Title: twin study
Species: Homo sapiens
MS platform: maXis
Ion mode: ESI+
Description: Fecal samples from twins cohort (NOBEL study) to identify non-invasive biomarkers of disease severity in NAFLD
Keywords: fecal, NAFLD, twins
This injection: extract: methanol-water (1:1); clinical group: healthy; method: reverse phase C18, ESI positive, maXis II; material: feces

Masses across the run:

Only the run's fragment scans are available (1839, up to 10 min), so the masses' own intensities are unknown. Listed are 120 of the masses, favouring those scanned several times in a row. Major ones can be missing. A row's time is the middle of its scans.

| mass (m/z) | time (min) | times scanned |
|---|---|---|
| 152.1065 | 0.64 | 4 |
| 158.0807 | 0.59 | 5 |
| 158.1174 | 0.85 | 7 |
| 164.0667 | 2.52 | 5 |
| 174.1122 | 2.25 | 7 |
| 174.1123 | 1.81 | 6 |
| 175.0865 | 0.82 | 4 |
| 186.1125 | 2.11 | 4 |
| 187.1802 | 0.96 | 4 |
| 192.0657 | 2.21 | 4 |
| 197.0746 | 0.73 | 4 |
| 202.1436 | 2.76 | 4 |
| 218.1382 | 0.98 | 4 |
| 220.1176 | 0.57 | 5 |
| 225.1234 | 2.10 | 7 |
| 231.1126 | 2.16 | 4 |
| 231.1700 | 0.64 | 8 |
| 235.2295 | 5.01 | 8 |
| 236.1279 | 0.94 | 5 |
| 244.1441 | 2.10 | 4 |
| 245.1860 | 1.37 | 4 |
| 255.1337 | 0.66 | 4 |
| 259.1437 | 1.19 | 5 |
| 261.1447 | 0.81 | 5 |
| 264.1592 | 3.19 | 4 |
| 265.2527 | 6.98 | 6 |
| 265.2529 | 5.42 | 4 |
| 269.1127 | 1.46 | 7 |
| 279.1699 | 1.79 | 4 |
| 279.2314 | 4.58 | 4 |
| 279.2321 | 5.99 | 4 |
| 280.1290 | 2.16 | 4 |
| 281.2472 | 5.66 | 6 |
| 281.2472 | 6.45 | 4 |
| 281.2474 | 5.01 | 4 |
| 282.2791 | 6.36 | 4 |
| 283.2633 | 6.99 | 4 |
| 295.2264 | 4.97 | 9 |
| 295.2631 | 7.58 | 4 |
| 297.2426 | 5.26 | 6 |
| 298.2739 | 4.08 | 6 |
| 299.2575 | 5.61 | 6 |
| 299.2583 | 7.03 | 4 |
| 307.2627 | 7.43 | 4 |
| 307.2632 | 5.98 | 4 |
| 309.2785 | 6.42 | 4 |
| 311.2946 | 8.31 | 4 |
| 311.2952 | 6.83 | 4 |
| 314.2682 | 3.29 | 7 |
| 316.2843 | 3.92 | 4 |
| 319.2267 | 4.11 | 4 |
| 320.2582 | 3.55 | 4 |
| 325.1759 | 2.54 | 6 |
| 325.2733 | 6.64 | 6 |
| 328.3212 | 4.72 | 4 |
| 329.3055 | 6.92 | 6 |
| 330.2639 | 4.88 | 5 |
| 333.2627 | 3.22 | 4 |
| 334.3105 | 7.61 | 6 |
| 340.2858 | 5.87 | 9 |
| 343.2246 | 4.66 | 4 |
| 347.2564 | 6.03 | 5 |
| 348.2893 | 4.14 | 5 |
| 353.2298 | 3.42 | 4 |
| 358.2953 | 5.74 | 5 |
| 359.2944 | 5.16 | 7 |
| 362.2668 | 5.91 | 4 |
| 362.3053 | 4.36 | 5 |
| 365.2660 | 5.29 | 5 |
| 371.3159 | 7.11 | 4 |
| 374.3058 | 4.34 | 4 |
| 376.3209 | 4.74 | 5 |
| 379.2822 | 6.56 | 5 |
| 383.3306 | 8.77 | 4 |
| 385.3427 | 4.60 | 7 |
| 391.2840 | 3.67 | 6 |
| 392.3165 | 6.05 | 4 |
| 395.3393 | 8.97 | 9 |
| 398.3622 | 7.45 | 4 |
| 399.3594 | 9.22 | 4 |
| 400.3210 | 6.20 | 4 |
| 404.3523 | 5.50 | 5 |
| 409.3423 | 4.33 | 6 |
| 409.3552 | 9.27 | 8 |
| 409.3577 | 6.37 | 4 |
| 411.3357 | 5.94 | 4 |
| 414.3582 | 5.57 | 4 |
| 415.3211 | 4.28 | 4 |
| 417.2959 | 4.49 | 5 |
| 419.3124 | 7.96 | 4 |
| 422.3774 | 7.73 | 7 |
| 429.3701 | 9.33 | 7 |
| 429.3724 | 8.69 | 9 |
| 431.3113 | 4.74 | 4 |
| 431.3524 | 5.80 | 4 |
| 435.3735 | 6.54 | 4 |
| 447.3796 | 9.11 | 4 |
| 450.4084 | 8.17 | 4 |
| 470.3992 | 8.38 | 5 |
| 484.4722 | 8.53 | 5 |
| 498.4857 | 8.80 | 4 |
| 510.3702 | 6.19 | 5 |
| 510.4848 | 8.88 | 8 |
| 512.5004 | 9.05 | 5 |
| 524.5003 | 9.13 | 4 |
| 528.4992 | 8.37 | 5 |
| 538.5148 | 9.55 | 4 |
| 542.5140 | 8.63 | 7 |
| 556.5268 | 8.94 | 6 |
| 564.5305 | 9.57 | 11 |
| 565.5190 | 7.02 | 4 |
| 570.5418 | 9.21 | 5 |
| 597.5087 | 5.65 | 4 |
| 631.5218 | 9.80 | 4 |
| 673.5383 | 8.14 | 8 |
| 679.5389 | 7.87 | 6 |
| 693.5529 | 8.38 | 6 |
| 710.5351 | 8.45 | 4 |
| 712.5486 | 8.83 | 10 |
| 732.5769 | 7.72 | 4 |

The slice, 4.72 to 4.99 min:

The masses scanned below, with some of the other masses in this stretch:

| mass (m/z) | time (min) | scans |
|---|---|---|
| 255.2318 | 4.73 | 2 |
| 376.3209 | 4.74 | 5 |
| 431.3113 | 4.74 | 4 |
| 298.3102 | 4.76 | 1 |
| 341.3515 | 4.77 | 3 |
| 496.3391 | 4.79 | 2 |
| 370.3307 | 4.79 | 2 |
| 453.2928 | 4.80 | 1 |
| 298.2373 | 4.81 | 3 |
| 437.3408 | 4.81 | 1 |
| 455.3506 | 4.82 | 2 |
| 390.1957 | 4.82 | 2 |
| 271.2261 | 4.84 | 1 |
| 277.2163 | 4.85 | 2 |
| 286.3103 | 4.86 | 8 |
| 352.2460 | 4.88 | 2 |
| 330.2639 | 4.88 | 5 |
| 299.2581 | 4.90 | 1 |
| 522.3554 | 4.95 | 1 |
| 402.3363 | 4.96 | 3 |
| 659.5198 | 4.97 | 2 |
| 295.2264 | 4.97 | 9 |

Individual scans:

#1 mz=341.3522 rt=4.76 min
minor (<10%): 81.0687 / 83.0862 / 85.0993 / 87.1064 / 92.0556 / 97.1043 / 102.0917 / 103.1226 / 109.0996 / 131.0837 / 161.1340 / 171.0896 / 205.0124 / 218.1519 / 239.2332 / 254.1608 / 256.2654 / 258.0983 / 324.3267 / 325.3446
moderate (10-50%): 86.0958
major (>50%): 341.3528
Mass differences fit NH3 to 324.3267. Ion C21H45N2O+, likely [M+H]+ of C21H44N2O; structure open. A better scan would help confirm this. Confidence 0.75.

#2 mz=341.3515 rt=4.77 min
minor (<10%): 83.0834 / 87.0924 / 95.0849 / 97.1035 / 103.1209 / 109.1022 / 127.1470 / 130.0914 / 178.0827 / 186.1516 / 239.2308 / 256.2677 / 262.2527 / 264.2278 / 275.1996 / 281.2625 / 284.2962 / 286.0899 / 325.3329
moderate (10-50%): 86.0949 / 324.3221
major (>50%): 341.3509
Ion formula C21H45N2O+; adduct and structure open. A better scan would help confirm this.

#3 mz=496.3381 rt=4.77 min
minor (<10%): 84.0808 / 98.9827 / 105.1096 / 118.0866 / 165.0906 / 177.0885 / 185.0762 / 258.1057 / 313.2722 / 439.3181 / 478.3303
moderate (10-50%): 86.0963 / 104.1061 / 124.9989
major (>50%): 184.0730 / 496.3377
Level 3: LPC 16:0 | C24H50NO7P | [M+H]+. The spectrum gives chain length, not branching or attachment site.

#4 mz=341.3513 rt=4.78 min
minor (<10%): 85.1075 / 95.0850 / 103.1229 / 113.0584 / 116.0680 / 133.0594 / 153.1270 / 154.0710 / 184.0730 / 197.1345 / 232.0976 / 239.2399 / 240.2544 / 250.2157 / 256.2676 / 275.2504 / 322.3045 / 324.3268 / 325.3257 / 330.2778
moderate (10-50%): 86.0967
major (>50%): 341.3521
Ion C21H45N2O+, likely [M+H]+ of C21H44N2O; structure open. Confidence 0.81.

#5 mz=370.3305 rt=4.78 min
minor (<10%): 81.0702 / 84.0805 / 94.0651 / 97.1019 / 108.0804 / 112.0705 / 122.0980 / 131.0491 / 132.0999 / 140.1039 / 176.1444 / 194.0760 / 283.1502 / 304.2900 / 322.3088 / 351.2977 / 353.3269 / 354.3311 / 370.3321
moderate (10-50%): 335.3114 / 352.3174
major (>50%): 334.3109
Ion formula C22H44NO3+; adduct and structure open. Confidence 0.99.

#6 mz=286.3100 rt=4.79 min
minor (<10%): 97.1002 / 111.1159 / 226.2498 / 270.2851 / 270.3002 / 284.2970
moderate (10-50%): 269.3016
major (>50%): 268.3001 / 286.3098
Mass differences fit H2O to 268.3001. Tentatively 1-aminooctadecan-4-ol, CCCCCCCCCCCCCCC(O)CCCN or a related isomer (C18H39NO, [M+H]+). Confidence 0.53.

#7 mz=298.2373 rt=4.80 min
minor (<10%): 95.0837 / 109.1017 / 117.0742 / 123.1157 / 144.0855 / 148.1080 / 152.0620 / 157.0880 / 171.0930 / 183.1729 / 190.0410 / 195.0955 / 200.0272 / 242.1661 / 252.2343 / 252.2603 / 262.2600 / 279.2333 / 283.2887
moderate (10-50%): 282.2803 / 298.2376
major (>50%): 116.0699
Ion C17H32NO3+, likely [M+H]+ of C17H31NO3; structure open. Confidence 0.84. Likely class: Carboxylic acids and derivatives.

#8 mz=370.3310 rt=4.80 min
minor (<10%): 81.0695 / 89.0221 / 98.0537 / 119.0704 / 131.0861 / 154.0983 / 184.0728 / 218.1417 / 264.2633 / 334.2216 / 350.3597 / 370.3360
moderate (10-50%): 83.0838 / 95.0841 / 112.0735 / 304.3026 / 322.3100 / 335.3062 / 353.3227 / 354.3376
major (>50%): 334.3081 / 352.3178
Ion formula C22H44NO3+; adduct and structure open. Confidence 0.99.

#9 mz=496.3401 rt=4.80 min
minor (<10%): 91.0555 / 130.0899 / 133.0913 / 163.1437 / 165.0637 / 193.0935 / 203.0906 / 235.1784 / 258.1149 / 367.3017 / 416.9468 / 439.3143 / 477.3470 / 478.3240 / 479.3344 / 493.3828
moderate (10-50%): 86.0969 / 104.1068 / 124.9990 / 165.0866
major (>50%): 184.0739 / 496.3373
LPC 16:0, C24H50NO7P, [M+H]+; lysophosphatidylcholine by its class-specific fragments. Branching and the place of the chain on the backbone are not determined.

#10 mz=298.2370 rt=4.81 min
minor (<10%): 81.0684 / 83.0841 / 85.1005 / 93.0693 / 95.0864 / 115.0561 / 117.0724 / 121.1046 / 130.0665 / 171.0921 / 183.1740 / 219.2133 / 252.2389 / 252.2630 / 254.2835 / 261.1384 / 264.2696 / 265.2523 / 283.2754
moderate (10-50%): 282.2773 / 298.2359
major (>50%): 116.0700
Ion C17H32NO3+, likely [M+H]+ of C17H31NO3; structure open. Confidence 0.84.

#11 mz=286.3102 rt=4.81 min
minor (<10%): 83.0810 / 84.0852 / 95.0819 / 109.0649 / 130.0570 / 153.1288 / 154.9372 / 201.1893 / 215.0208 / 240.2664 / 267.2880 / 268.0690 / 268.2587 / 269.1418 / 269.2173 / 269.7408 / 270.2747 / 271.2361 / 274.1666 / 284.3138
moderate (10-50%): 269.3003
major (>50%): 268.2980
Mass differences fit H2O to 268.2980. A weak lead: SPB 18:0;O, C18H39NO, [M+H]+. A better scan would help confirm this. Confidence 0.60.

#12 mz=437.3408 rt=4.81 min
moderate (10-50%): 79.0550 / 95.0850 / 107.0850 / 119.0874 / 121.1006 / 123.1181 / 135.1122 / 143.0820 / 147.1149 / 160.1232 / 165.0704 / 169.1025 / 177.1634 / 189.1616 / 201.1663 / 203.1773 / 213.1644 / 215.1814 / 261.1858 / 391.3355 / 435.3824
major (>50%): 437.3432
Mass differences fit CH2O2 to 391.3355. Low-mass fragments fit 135.1122 C5H15N2O2+, 121.1006 C9H13+, 107.0850 C8H11+, 95.0850 C7H11+, 79.0550 C6H7+. Formula: undetermined. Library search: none.

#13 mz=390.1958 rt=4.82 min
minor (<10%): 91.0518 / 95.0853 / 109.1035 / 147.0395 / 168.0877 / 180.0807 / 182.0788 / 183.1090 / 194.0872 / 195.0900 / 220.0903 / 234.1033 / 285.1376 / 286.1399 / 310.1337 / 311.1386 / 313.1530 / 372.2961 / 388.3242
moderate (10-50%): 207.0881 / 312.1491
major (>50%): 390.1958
Mass differences fit C6H6 to 312.1491. Low-mass fragments fit 95.0853 C7H11+. Formula: undetermined. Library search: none.

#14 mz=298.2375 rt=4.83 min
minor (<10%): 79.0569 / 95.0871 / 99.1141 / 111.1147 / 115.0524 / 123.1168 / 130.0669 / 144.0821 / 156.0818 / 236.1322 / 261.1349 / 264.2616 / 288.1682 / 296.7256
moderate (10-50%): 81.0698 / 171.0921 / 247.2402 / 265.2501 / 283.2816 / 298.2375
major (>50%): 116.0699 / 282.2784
Ion C17H32NO3+, likely [M+H]+ of C17H31NO3; structure open. Much of the strong signal is not assigned to this ion.

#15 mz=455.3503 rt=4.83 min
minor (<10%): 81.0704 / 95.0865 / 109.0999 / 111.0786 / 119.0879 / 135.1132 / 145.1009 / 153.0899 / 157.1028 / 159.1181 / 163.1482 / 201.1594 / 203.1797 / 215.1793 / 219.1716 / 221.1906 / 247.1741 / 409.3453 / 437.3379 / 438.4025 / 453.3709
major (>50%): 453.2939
Ion formula C30H47O3+; adduct and structure open. Much of the strong signal is not assigned to this ion.

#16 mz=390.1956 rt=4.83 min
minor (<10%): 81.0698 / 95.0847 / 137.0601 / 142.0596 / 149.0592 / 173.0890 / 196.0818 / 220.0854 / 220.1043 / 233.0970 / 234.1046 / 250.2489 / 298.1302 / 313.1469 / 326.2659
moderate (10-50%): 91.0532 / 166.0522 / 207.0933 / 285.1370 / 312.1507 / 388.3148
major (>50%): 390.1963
Low-mass fragments fit 95.0847 C7H11+, 81.0698 C6H9+. Formula: undetermined. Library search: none.

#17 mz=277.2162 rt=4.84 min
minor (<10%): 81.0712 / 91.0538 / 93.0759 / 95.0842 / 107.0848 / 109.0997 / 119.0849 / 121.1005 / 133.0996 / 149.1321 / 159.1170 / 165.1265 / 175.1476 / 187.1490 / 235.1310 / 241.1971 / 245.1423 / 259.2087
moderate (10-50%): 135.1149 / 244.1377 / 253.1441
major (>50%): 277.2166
Ion formula C18H29O2+; adduct and structure open. A better scan would help confirm this.

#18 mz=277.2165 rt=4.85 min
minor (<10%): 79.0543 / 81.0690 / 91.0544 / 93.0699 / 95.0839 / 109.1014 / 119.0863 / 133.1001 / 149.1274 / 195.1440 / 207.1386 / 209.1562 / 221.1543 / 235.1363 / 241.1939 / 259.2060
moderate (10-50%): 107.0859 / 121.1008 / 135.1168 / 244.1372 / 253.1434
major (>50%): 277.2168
Mass differences fit H2O to 259.2060, C4H8 to 221.1543. Ion formula C18H29O2+; adduct and structure open. Confidence 0.93.

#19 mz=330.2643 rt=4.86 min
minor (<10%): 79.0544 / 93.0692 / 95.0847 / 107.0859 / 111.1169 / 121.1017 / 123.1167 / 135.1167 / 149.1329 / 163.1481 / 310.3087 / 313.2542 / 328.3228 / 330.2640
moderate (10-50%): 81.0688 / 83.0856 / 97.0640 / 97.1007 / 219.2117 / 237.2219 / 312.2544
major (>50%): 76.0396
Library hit: 3-hydroxyhexadecanoyl glycine; C18H35NO4; [M+H]+; CCCCCCCCCCCCCC(O)CC(=O)NCC(=O)O. Chain isomers are possible.

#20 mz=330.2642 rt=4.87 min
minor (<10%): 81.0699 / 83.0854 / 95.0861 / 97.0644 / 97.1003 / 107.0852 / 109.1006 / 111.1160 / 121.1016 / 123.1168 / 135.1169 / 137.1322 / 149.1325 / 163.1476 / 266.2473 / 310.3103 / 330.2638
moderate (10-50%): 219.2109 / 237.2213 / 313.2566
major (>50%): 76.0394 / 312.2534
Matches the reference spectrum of 3-hydroxyhexadecanoyl glycine. Formula C18H35NO4, ion [M+H]+, structure CCCCCCCCCCCCCC(O)CC(=O)NCC(=O)O. Chain, branch and double-bond positions are not determined.

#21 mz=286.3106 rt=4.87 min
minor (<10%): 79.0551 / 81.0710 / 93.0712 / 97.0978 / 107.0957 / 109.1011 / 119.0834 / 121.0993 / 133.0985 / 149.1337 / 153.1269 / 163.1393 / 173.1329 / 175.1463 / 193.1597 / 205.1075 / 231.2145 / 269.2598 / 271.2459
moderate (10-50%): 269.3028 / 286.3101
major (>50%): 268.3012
Ion formula C18H40NO+; adduct and structure open. A better scan would help confirm this.

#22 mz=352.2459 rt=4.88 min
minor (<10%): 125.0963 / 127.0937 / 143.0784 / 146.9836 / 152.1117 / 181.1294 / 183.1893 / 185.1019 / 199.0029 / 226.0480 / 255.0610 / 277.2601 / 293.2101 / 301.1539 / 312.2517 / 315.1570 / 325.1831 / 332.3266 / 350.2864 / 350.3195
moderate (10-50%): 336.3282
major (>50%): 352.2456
Comes out with scan 19, and together they fit one molecule, C18H35NO4, as [M+H]+ there and [M+Na]+ here. The ion is then C18H35NNaO4+.

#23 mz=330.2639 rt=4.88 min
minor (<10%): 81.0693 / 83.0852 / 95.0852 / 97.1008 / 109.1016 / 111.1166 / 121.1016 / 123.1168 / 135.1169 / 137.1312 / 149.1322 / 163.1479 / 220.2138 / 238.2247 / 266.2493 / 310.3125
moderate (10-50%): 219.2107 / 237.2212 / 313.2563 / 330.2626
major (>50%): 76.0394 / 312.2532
3-hydroxyhexadecanoyl glycine, C18H35NO4, [M+H]+, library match (level 2). SMILES CCCCCCCCCCCCCC(O)CC(=O)NCC(=O)O Chain isomers are possible.

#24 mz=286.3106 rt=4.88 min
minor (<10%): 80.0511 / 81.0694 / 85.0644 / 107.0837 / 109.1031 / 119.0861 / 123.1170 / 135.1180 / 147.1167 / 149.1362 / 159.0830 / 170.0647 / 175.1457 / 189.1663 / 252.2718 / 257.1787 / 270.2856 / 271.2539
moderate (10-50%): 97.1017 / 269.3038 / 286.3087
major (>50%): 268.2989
Mass differences fit H2O to 268.2989. A weak lead: SPB 18:0;O, C18H39NO, [M+H]+. A better scan would help confirm this. Confidence 0.61.

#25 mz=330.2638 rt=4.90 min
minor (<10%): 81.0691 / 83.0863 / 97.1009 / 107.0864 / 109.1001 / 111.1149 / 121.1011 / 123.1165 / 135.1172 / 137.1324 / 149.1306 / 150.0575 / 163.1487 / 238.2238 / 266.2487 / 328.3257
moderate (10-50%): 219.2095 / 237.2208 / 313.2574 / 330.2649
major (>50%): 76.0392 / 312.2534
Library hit: 3-hydroxyhexadecanoyl glycine; C18H35NO4; [M+H]+; CCCCCCCCCCCCCC(O)CC(=O)NCC(=O)O. Branching and double-bond position are not determined by this spectrum.

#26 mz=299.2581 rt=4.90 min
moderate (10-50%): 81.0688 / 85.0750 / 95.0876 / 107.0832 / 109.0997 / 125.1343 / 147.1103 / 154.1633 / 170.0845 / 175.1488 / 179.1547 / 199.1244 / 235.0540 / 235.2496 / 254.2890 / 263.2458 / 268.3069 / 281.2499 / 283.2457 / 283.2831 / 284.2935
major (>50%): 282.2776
Ion formula probably C18H35O3+. Much of the strong signal is not assigned to this ion.

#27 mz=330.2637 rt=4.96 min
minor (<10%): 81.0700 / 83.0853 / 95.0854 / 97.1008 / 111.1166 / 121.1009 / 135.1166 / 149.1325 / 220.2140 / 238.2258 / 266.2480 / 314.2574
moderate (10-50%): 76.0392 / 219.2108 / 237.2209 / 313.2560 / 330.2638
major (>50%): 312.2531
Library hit: 3-hydroxyhexadecanoyl glycine; C18H35NO4; [M+H]+; CCCCCCCCCCCCCC(O)CC(=O)NCC(=O)O. Chain, branch and double-bond positions are not determined.

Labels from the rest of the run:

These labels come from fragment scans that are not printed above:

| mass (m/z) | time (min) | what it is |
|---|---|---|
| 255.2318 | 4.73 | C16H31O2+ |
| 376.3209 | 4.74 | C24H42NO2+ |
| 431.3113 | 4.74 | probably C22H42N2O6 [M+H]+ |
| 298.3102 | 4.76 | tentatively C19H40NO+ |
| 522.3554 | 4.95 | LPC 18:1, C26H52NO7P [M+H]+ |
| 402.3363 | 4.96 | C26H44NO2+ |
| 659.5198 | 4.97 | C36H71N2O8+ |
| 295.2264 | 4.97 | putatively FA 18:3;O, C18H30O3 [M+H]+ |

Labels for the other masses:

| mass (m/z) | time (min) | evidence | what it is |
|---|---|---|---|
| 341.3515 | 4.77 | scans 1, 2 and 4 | probably C21H44N2O [M+H]+ |
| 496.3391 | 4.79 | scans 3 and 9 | LPC 16:0, C24H50NO7P [M+H]+ |
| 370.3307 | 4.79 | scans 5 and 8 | C22H44NO3+ |
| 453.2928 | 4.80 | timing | probably [M+Na]+ of the molecule that gives 431.3113 (C22H42N2O6) |
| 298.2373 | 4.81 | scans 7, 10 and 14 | probably C17H31NO3 [M+H]+ |
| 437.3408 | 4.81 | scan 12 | no label |
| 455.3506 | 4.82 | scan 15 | probably C30H47O3+ (the spectrum may be mixed) |
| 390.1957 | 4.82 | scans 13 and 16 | no label |
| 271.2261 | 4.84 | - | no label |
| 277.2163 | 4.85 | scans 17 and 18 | probably C18H29O2+ |
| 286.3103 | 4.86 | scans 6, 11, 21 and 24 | tentatively 1-aminooctadecan-4-ol or an isomer, C18H39NO [M+H]+ |
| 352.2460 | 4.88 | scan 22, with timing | probably [M+Na]+ of the molecule that gives 330.2639 (putatively 3-hydroxyhexadecanoyl glycine or an isomer) |
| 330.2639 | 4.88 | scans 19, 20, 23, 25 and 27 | putatively 3-hydroxyhexadecanoyl glycine or an isomer, C18H35NO4 [M+H]+ |
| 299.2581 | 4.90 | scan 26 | tentatively C18H35O3+ (the spectrum may be mixed) |

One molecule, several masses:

- At 4.74 min, 2 masses probably come from one molecule, C22H42N2O6: 431.3113 [M+H]+ and 453.2928 [M+Na]+.
- At 4.88 min, 2 masses probably come from one molecule, putatively 3-hydroxyhexadecanoyl glycine or an isomer (C18H35NO4): 330.2639 [M+H]+ and 352.2460 [M+Na]+.